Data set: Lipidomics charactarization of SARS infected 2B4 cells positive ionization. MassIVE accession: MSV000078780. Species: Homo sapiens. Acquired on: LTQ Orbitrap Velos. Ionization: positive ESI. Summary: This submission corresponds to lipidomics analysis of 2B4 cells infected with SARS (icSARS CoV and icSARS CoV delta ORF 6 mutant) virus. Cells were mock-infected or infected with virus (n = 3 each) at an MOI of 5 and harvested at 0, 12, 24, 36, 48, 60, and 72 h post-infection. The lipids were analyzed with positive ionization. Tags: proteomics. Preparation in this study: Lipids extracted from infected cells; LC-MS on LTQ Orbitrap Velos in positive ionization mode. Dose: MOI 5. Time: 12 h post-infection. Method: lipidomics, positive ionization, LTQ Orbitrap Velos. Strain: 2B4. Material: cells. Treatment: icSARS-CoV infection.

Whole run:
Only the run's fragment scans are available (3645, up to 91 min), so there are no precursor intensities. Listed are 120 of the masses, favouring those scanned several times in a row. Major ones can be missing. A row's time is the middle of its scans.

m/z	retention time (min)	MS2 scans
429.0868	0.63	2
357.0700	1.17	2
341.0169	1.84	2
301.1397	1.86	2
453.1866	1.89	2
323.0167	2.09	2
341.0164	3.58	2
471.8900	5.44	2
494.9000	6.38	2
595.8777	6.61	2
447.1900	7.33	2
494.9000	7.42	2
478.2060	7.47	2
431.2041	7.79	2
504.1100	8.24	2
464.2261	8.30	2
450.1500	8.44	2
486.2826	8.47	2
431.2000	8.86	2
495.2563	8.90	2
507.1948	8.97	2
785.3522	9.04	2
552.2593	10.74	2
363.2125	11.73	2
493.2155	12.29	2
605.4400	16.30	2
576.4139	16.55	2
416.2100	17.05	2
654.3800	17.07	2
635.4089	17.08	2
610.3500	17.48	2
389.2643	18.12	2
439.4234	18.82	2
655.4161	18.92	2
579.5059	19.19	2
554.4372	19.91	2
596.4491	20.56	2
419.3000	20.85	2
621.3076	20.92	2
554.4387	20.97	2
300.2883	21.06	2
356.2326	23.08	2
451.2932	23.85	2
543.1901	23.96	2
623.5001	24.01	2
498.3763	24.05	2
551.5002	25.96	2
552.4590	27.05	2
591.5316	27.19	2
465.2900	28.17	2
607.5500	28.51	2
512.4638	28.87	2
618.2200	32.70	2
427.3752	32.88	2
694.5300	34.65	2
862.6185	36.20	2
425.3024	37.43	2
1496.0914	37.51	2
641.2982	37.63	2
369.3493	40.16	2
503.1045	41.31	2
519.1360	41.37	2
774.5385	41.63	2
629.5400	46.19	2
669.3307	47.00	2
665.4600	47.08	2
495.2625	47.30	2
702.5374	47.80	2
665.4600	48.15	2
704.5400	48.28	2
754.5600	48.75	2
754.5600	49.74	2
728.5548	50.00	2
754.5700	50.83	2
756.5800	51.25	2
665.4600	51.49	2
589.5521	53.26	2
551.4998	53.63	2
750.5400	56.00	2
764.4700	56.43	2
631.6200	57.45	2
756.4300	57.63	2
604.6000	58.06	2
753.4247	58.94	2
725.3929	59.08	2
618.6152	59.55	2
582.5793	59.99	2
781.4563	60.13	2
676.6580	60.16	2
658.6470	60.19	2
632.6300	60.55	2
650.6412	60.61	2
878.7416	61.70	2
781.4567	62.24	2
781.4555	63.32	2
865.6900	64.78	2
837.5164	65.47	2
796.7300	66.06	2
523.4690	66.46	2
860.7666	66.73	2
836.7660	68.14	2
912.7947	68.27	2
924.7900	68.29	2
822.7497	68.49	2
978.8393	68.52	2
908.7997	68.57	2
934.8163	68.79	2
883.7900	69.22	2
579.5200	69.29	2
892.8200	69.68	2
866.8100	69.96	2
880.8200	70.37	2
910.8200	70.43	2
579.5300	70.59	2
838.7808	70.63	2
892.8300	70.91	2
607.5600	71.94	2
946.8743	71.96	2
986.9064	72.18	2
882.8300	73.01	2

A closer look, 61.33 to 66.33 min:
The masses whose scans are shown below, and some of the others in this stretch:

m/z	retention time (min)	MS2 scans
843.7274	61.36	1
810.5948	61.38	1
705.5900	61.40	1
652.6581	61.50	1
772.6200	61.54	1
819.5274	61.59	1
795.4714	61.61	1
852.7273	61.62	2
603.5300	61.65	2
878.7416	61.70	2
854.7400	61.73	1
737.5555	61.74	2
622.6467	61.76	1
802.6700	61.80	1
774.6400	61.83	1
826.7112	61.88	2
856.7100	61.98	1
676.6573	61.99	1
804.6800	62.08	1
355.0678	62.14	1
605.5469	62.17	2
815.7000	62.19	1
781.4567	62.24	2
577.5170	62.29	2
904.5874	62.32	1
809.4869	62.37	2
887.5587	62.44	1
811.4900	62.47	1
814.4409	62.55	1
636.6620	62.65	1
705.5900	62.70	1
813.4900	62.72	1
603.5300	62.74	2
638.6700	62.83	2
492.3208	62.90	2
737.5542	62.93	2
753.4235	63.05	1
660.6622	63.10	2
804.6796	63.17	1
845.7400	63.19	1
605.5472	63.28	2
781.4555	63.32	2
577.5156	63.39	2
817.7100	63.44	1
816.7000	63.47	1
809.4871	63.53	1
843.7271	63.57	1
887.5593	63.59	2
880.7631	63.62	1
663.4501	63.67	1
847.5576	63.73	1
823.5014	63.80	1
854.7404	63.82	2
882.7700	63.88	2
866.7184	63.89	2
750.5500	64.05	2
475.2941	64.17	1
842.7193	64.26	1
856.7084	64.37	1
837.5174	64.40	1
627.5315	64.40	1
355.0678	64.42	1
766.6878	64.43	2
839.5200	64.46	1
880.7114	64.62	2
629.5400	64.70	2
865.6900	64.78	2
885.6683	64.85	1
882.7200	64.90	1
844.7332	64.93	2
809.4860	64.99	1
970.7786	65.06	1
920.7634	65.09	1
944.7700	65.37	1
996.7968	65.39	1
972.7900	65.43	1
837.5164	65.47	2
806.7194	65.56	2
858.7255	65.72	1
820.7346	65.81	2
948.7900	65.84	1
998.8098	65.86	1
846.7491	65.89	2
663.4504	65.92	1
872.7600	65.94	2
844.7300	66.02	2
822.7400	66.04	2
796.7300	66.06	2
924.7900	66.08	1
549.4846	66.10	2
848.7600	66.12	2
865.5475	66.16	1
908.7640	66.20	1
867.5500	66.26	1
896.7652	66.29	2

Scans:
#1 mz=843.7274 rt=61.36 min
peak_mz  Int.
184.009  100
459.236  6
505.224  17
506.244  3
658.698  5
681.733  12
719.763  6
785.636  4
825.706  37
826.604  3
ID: Tentative composition C49H100N2O6P+. A better scan would help confirm this.

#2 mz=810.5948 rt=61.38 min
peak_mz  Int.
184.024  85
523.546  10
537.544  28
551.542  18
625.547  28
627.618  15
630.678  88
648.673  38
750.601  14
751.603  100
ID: Tentative composition C46H85NO8P+. A better scan would help confirm this.

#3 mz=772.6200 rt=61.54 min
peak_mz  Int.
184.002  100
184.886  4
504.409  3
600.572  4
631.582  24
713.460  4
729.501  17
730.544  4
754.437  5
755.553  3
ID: Tentative composition C44H87NO7P+. A better scan would help confirm this.

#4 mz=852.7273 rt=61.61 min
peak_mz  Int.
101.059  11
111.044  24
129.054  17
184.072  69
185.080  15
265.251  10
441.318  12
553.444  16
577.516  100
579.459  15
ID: Small ions: 129.054 C6H9O3+, 111.044 C6H7O2+, 101.059 C5H9O2+. No formula scored well. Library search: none.

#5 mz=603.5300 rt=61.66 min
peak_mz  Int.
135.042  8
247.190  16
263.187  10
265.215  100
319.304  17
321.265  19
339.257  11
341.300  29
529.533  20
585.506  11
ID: Tentative composition C39H71O4+. A better scan would help confirm this.
Peaks: 529.533 C37H69O+ (loss of C2H2O3); 265.215 C17H29O2+

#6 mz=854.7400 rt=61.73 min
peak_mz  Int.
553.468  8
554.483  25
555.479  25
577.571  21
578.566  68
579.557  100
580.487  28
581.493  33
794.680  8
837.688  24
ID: Ion formula C51H100NO8+; adduct and structure open. A better scan would help confirm this.

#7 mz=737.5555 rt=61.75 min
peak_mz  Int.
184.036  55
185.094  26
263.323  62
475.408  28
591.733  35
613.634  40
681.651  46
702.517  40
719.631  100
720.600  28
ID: Tentative composition C42H78N2O6P+. A better scan would help confirm this.

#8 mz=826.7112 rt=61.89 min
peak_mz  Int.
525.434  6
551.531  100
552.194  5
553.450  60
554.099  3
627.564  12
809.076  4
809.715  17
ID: Ion formula C49H96NO8+; adduct and structure open. A better scan would help confirm this.

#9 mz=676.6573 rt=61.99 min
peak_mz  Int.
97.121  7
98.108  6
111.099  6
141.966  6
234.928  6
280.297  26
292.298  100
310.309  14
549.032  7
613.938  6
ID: Tentative formulas, best first: C44H86NO3+ 0.86. Assuming C44H86NO3+: fragments: 310.309 C20H40NO+, 292.298 C20H38N+, 280.297 C19H38N+. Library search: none.

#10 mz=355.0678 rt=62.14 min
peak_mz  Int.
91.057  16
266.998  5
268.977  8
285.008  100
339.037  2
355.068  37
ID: Likely siloxane background ion.

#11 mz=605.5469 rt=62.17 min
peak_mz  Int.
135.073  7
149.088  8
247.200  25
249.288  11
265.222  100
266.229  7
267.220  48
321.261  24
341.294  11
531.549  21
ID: Ion formula C39H73O4+; adduct and structure open. A better scan would help confirm this.

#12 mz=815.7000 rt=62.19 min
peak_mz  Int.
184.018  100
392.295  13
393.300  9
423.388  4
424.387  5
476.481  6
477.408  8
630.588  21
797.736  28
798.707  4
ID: Tentative composition C47H96N2O6P+.

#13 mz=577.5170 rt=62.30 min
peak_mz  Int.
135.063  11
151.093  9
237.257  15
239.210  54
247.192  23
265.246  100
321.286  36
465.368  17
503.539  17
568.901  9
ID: Ion formula C37H69O4+; adduct and structure open. A better scan would help confirm this.

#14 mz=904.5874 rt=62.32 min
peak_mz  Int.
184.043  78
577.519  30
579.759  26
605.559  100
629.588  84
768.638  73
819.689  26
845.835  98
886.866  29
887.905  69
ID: Tentative composition C47H87NO13P+.

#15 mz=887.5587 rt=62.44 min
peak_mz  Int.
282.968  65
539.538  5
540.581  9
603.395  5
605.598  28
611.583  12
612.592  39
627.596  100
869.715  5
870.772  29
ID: A weak lead: PI 38:4, C47H83O13P, [M+H]+. A better scan would help confirm this.
Peaks: 605.598 C44H77+; 539.538 C35H71O3+

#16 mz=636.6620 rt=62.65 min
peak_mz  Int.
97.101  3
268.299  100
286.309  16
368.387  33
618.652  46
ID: [M+H]+ of C42H85NO2; a weak lead is N-[(2S,3R)-3-hydroxyoctadecan-2-yl]tetracosanamide, CCCCCCCCCCCCCCCCCCCCCCCC(=O)NC(C)C(O)CCCCCCCCCCCCCCC or something close to it.
Peaks: 618.652 C42H84NO+ (loss of H2O); 368.387 C24H50NO+; 286.309 C18H40NO+; 268.299 C18H38N+

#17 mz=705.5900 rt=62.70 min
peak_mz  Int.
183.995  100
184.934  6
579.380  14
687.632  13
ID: Tentative composition C39H82N2O6P+. A better scan would help confirm this.

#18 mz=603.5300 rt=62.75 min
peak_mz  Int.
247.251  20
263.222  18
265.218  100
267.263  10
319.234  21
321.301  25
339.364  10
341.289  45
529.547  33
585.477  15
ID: Ion formula C39H71O4+; adduct and structure open. A better scan would help confirm this.

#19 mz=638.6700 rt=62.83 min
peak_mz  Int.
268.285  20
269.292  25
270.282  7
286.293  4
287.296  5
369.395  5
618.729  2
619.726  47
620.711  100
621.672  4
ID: Likely inorganic or metal-containing ion. A better scan would help confirm this.

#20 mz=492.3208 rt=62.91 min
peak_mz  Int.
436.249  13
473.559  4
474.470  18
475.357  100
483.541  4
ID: Tentative composition C28H47NO4P+. Another ion of the same compound would help confirm this. Much of the strong signal is not assigned to this ion.

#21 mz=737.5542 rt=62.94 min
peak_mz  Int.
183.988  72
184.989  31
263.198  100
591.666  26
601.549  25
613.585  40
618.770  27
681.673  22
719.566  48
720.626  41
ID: Tentative composition C42H78N2O6P+. A better scan would help confirm this.

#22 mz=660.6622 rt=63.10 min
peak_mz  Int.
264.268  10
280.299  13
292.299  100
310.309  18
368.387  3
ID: Ion formula C44H86NO2+; adduct and structure open. Likely class: Sphingolipids.
Peaks: 310.309 C20H40NO+; 292.299 C20H38N+; 280.299 C19H38N+; 264.268 C18H34N+

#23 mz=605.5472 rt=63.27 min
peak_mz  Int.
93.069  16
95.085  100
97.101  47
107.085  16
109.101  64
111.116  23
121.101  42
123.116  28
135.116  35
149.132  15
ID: C39H73O4+; most likely C39H74O5 as [M+H-H2O]+. No structure assigned. Likely class: Glycerolipids.
Peaks: 149.132 C11H17+; 135.116 C10H15+; 123.116 C9H15+; 121.101 C9H13+; 111.116 C8H15+; 109.101 C8H13+; 107.085 C8H11+; 97.101 C7H13+; 95.085 C7H11+; 93.069 C7H9+

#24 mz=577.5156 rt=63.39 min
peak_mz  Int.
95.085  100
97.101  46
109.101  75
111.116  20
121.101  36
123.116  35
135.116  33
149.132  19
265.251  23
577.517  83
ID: Ion formula C37H69O4+; adduct and structure open. Likely class: Glycerolipids.
Peaks: 577.517 precursor; 265.251 C18H33O+; 149.132 C11H17+; 135.116 C10H15+; 123.116 C9H15+; 121.101 C9H13+; 111.116 C8H15+; 109.101 C8H13+; 97.101 C7H13+; 95.085 C7H11+

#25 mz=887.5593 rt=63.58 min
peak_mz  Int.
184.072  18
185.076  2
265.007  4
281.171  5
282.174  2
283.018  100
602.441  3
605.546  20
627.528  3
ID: C45H85NaO13P+; most likely C45H85O13P as [M+Na]+. No structure assigned.
Peaks: 283.018 C6H13NaO9P+; 281.171 C14H26NaO4+; 265.007 C6H11NaO8P+

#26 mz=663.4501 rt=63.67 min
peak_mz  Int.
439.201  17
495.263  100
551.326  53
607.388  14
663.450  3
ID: Putatively Tris(2,4-di-tert-butylphenyl)phosphate (C42H63O4P, [M+H]+): CC(C)(C)c1ccc(OP(=O)(Oc2ccc(C(C)(C)C)cc2C(C)(C)C)Oc2ccc(C(C)(C)C)cc2C(C)(C)C)c(C(C)(C)C)c1. Belongs to Organic acids and derivatives / Organic phosphoric acids and derivatives.
Peaks: 663.450 precursor; 607.388 C38H56O4P+ (loss of C4H8); 551.326 C34H48O4P+; 495.263 C30H40O4P+; 439.201 C26H32O4P+

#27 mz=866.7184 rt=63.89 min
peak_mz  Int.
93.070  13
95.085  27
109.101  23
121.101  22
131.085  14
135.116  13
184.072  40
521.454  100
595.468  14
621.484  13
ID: triacylglycerol; TG 52:7; C55H92O6; [M+NH4]+.
Peaks: 621.484 C41H65O4+; 595.468 C39H63O4+; 521.454 C33H61O4+; 135.116 C10H15+; 131.085 C10H11+; 121.101 C9H13+; 109.101 C8H13+; 95.085 C7H11+; 93.070 C7H9+

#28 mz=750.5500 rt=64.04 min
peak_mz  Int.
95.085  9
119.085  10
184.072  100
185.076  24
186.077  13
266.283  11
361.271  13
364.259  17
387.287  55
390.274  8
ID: Small ions: 119.085 C9H11+, 95.085 C7H11+. No formula scored well. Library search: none.

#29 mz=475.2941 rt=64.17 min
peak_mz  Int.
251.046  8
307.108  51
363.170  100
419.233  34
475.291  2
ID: C28H44O4P+; most likely C28H43O4P as [M+H]+. No structure assigned. Likely class: Organic phosphoric acids and derivatives.
Peaks: 475.291 precursor; 419.233 C24H36O4P+ (loss of C4H8); 363.170 C20H28O4P+; 307.108 C16H20O4P+; 251.046 C12H12O4P+
Possible structures for C28H43O4P [M+H]+ (probability): bis(2,4-ditert-butylphenyl) hydrogen phosphate, CC(C)(C)c1ccc(OP(=O)(O)Oc2ccc(C(C)(C)C)cc2C(C)(C)C)c(C(C)(C)C)c1, p=0.35; other, p=0.65

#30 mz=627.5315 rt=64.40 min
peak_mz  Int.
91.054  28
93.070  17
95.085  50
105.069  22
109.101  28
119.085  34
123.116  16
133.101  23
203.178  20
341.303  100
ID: C41H71O4+; most likely C41H72O5 as [M+H-H2O]+. No structure assigned. Likely class: Glycerolipids.
Peaks: 341.303 C21H41O3+; 203.178 C15H23+; 133.101 C10H13+; 123.116 C9H15+; 119.085 C9H11+; 109.101 C8H13+; 105.069 C8H9+; 95.085 C7H11+; 93.070 C7H9+; 91.054 C7H7+

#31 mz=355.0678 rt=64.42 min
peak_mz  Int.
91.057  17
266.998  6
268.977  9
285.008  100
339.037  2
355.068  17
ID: Likely siloxane background ion.

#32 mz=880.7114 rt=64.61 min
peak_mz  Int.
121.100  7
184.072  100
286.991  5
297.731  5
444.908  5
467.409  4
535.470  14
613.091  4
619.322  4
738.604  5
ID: Level 3: PC O-44:4 | C52H98NO7P | [M+H]+.
Peaks: 535.470 C34H63O4+; 184.072 C5H15NO4P+; 121.100 C9H13+

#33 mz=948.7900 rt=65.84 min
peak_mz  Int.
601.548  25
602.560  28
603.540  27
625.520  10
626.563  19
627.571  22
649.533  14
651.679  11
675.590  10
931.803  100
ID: Tentative composition C61H104NO6+. What was isolated is the M+2 isotope of that ion.

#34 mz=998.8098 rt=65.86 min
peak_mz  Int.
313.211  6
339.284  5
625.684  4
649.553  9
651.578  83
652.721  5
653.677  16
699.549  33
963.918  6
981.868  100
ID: Tentative composition C65H108NO6+.

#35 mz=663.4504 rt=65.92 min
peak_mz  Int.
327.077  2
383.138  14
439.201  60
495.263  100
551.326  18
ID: Likely Tris(2,4-di-tert-butylphenyl)phosphate, CC(C)(C)c1ccc(OP(=O)(Oc2ccc(C(C)(C)C)cc2C(C)(C)C)Oc2ccc(C(C)(C)C)cc2C(C)(C)C)c(C(C)(C)C)c1 or a close isomer (C42H63O4P, [M+H]+).
Peaks: 551.326 C34H48O4P+; 495.263 C30H40O4P+; 439.201 C26H32O4P+; 383.138 C22H24O4P+
Possible structures for C42H63O4P [M+H]+ (probability): Tris(2,4-di-tert-butylphenyl)phosphate, CC(C)(C)c1ccc(OP(=O)(Oc2ccc(C(C)(C)C)cc2C(C)(C)C)Oc2ccc(C(C)(C)C)cc2C(C)(C)C)c(C(C)(C)C)c1, p=0.43; tris(3,5-ditert-butylphenyl) phosphate, CC(C)(C)c1cc(OP(=O)(Oc2cc(C(C)(C)C)cc(C(C)(C)C)c2)Oc2cc(C(C)(C)C)cc(C(C)(C)C)c2)cc(C(C)(C)C)c1, p=0.03; other, p=0.54

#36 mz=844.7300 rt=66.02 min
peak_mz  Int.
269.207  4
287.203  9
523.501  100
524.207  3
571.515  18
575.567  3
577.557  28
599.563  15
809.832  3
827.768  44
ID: Ion formula C53H98NO6+; adduct and structure open. A better scan would help confirm this.

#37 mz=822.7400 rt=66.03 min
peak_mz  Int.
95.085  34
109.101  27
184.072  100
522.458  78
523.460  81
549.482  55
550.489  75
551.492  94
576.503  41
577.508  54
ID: Small ions: 109.101 C8H13+, 95.085 C7H11+. No formula scored well. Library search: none.

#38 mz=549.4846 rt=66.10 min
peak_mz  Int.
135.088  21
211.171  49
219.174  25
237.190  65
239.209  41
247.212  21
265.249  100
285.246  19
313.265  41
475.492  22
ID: Ion formula C35H65O4+; adduct and structure open. A better scan would help confirm this.

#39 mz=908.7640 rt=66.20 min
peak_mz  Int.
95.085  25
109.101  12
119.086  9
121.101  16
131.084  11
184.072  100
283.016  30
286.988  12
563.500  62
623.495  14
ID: Small ions: 131.084 C10H11+, 121.101 C9H13+, 119.086 C9H11+, 109.101 C8H13+, 95.085 C7H11+. No formula scored well. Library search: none. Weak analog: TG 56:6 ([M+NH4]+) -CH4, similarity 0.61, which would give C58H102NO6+.

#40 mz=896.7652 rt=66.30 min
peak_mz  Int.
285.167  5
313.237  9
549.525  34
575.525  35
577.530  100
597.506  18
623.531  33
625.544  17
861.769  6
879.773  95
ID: Tentative composition C57H102NO6+. Likely class: Glycerolipids.
Peaks: 597.506 C36H69O6+; 577.530 C41H69O+; 575.525 C37H69NO3+•; 549.525 C39H67N+•; 313.237 C18H33O4+

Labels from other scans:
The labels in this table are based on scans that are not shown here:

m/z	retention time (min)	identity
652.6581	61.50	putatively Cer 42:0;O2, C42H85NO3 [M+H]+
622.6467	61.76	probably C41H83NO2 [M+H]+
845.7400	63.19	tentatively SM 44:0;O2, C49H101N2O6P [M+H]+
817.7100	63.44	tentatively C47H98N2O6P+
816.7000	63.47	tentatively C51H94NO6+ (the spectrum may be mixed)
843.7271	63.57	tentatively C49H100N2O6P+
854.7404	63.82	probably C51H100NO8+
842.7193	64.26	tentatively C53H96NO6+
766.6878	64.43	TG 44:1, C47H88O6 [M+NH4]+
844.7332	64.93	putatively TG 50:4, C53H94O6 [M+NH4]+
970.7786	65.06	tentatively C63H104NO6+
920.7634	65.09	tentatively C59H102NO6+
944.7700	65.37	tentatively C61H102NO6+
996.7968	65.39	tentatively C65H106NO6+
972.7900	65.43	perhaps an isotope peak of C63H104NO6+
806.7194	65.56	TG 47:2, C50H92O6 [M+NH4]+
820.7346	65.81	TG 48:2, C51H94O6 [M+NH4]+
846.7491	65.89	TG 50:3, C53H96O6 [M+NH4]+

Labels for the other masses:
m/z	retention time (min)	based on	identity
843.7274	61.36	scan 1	tentatively C49H100N2O6P+
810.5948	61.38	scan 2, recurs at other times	tentatively C46H85NO8P+ (perhaps background, or a peak's tail)
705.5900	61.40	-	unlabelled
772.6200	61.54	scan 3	tentatively C44H87NO7P+
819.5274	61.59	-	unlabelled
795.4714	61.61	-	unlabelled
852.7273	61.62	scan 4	unlabelled
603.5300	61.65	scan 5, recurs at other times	tentatively C39H71O4+ (perhaps background, or a peak's tail)
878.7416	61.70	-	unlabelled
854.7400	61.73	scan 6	probably C51H100NO8+
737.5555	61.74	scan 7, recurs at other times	tentatively C42H78N2O6P+ (perhaps background, or a peak's tail)
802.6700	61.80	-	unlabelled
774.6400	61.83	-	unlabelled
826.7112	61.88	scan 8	probably C49H96NO8+
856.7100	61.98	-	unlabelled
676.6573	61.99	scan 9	unlabelled
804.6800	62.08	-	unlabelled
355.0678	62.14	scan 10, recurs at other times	probably a siloxane background ion (perhaps background, or a peak's tail)
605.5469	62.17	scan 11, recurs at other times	probably C39H73O4+ (perhaps background, or a peak's tail)
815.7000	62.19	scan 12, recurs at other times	tentatively C47H96N2O6P+ (perhaps background, or a peak's tail)
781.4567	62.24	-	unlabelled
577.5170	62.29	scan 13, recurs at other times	probably C37H69O4+ (perhaps background, or a peak's tail)
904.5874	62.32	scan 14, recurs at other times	tentatively C47H87NO13P+ (perhaps background, or a peak's tail)
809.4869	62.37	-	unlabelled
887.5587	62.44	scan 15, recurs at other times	tentatively PI 38:4, C47H83O13P [M+H]+ (perhaps background, or a peak's tail)
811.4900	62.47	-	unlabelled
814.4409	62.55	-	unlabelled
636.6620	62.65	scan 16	tentatively N-[(2S,3R)-3-hydroxyoctadecan-2-yl]tetracosanamide or an isomer, C42H85NO2 [M+H]+
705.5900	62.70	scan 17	tentatively C39H82N2O6P+
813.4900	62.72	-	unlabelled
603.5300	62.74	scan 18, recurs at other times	probably C39H71O4+ (perhaps background, or a peak's tail)
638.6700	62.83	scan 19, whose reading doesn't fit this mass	unlabelled
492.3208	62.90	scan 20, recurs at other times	tentatively C28H47NO4P+ (the spectrum may be mixed) (perhaps background, or a peak's tail)
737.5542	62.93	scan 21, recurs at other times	tentatively C42H78N2O6P+ (perhaps background, or a peak's tail)
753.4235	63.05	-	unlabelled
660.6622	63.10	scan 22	C44H86NO2+
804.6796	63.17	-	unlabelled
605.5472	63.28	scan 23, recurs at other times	probably C39H74O5 [M+H-H2O]+ (perhaps background, or a peak's tail)
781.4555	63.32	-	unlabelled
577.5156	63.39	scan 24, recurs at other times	C37H69O4+ (perhaps background, or a peak's tail)
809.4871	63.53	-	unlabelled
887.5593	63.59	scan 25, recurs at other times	probably C45H85O13P [M+Na]+ (perhaps background, or a peak's tail)
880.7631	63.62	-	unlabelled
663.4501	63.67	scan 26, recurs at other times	putatively Tris(2,4-di-tert-butylphenyl)phosphate, C42H63O4P [M+H]+, usually a lab contaminant (perhaps background, or a peak's tail)
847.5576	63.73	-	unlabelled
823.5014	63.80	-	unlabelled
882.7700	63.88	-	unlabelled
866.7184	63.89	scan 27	TG 52:7, C55H92O6 [M+NH4]+
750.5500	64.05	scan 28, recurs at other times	unlabelled (perhaps background, or a peak's tail)
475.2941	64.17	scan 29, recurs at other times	probably C28H43O4P [M+H]+ (perhaps background, or a peak's tail)
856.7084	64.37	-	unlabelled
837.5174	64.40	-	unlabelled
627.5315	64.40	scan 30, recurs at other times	probably C41H72O5 [M+H-H2O]+ (perhaps background, or a peak's tail)
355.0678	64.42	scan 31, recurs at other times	probably a siloxane background ion (perhaps background, or a peak's tail)
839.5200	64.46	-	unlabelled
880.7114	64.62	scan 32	PC O-44:4, C52H98NO7P [M+H]+
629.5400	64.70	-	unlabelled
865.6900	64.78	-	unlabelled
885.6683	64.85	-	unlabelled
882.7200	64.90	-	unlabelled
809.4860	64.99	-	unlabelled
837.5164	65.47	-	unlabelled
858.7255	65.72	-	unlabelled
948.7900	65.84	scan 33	perhaps an isotope peak of C61H104NO6+
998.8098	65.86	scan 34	tentatively C65H108NO6+
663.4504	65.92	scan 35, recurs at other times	likely Tris(2,4-di-tert-butylphenyl)phosphate or an isomer, C42H63O4P [M+H]+, usually a lab contaminant (perhaps background, or a peak's tail)
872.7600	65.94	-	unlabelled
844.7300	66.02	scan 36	probably C53H98NO6+
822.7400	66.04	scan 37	unlabelled
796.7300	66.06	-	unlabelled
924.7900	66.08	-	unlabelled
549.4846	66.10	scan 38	probably C35H65O4+
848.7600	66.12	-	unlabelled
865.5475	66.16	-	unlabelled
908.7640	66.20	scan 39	unlabelled
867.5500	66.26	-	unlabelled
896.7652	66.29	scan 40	tentatively C57H102NO6+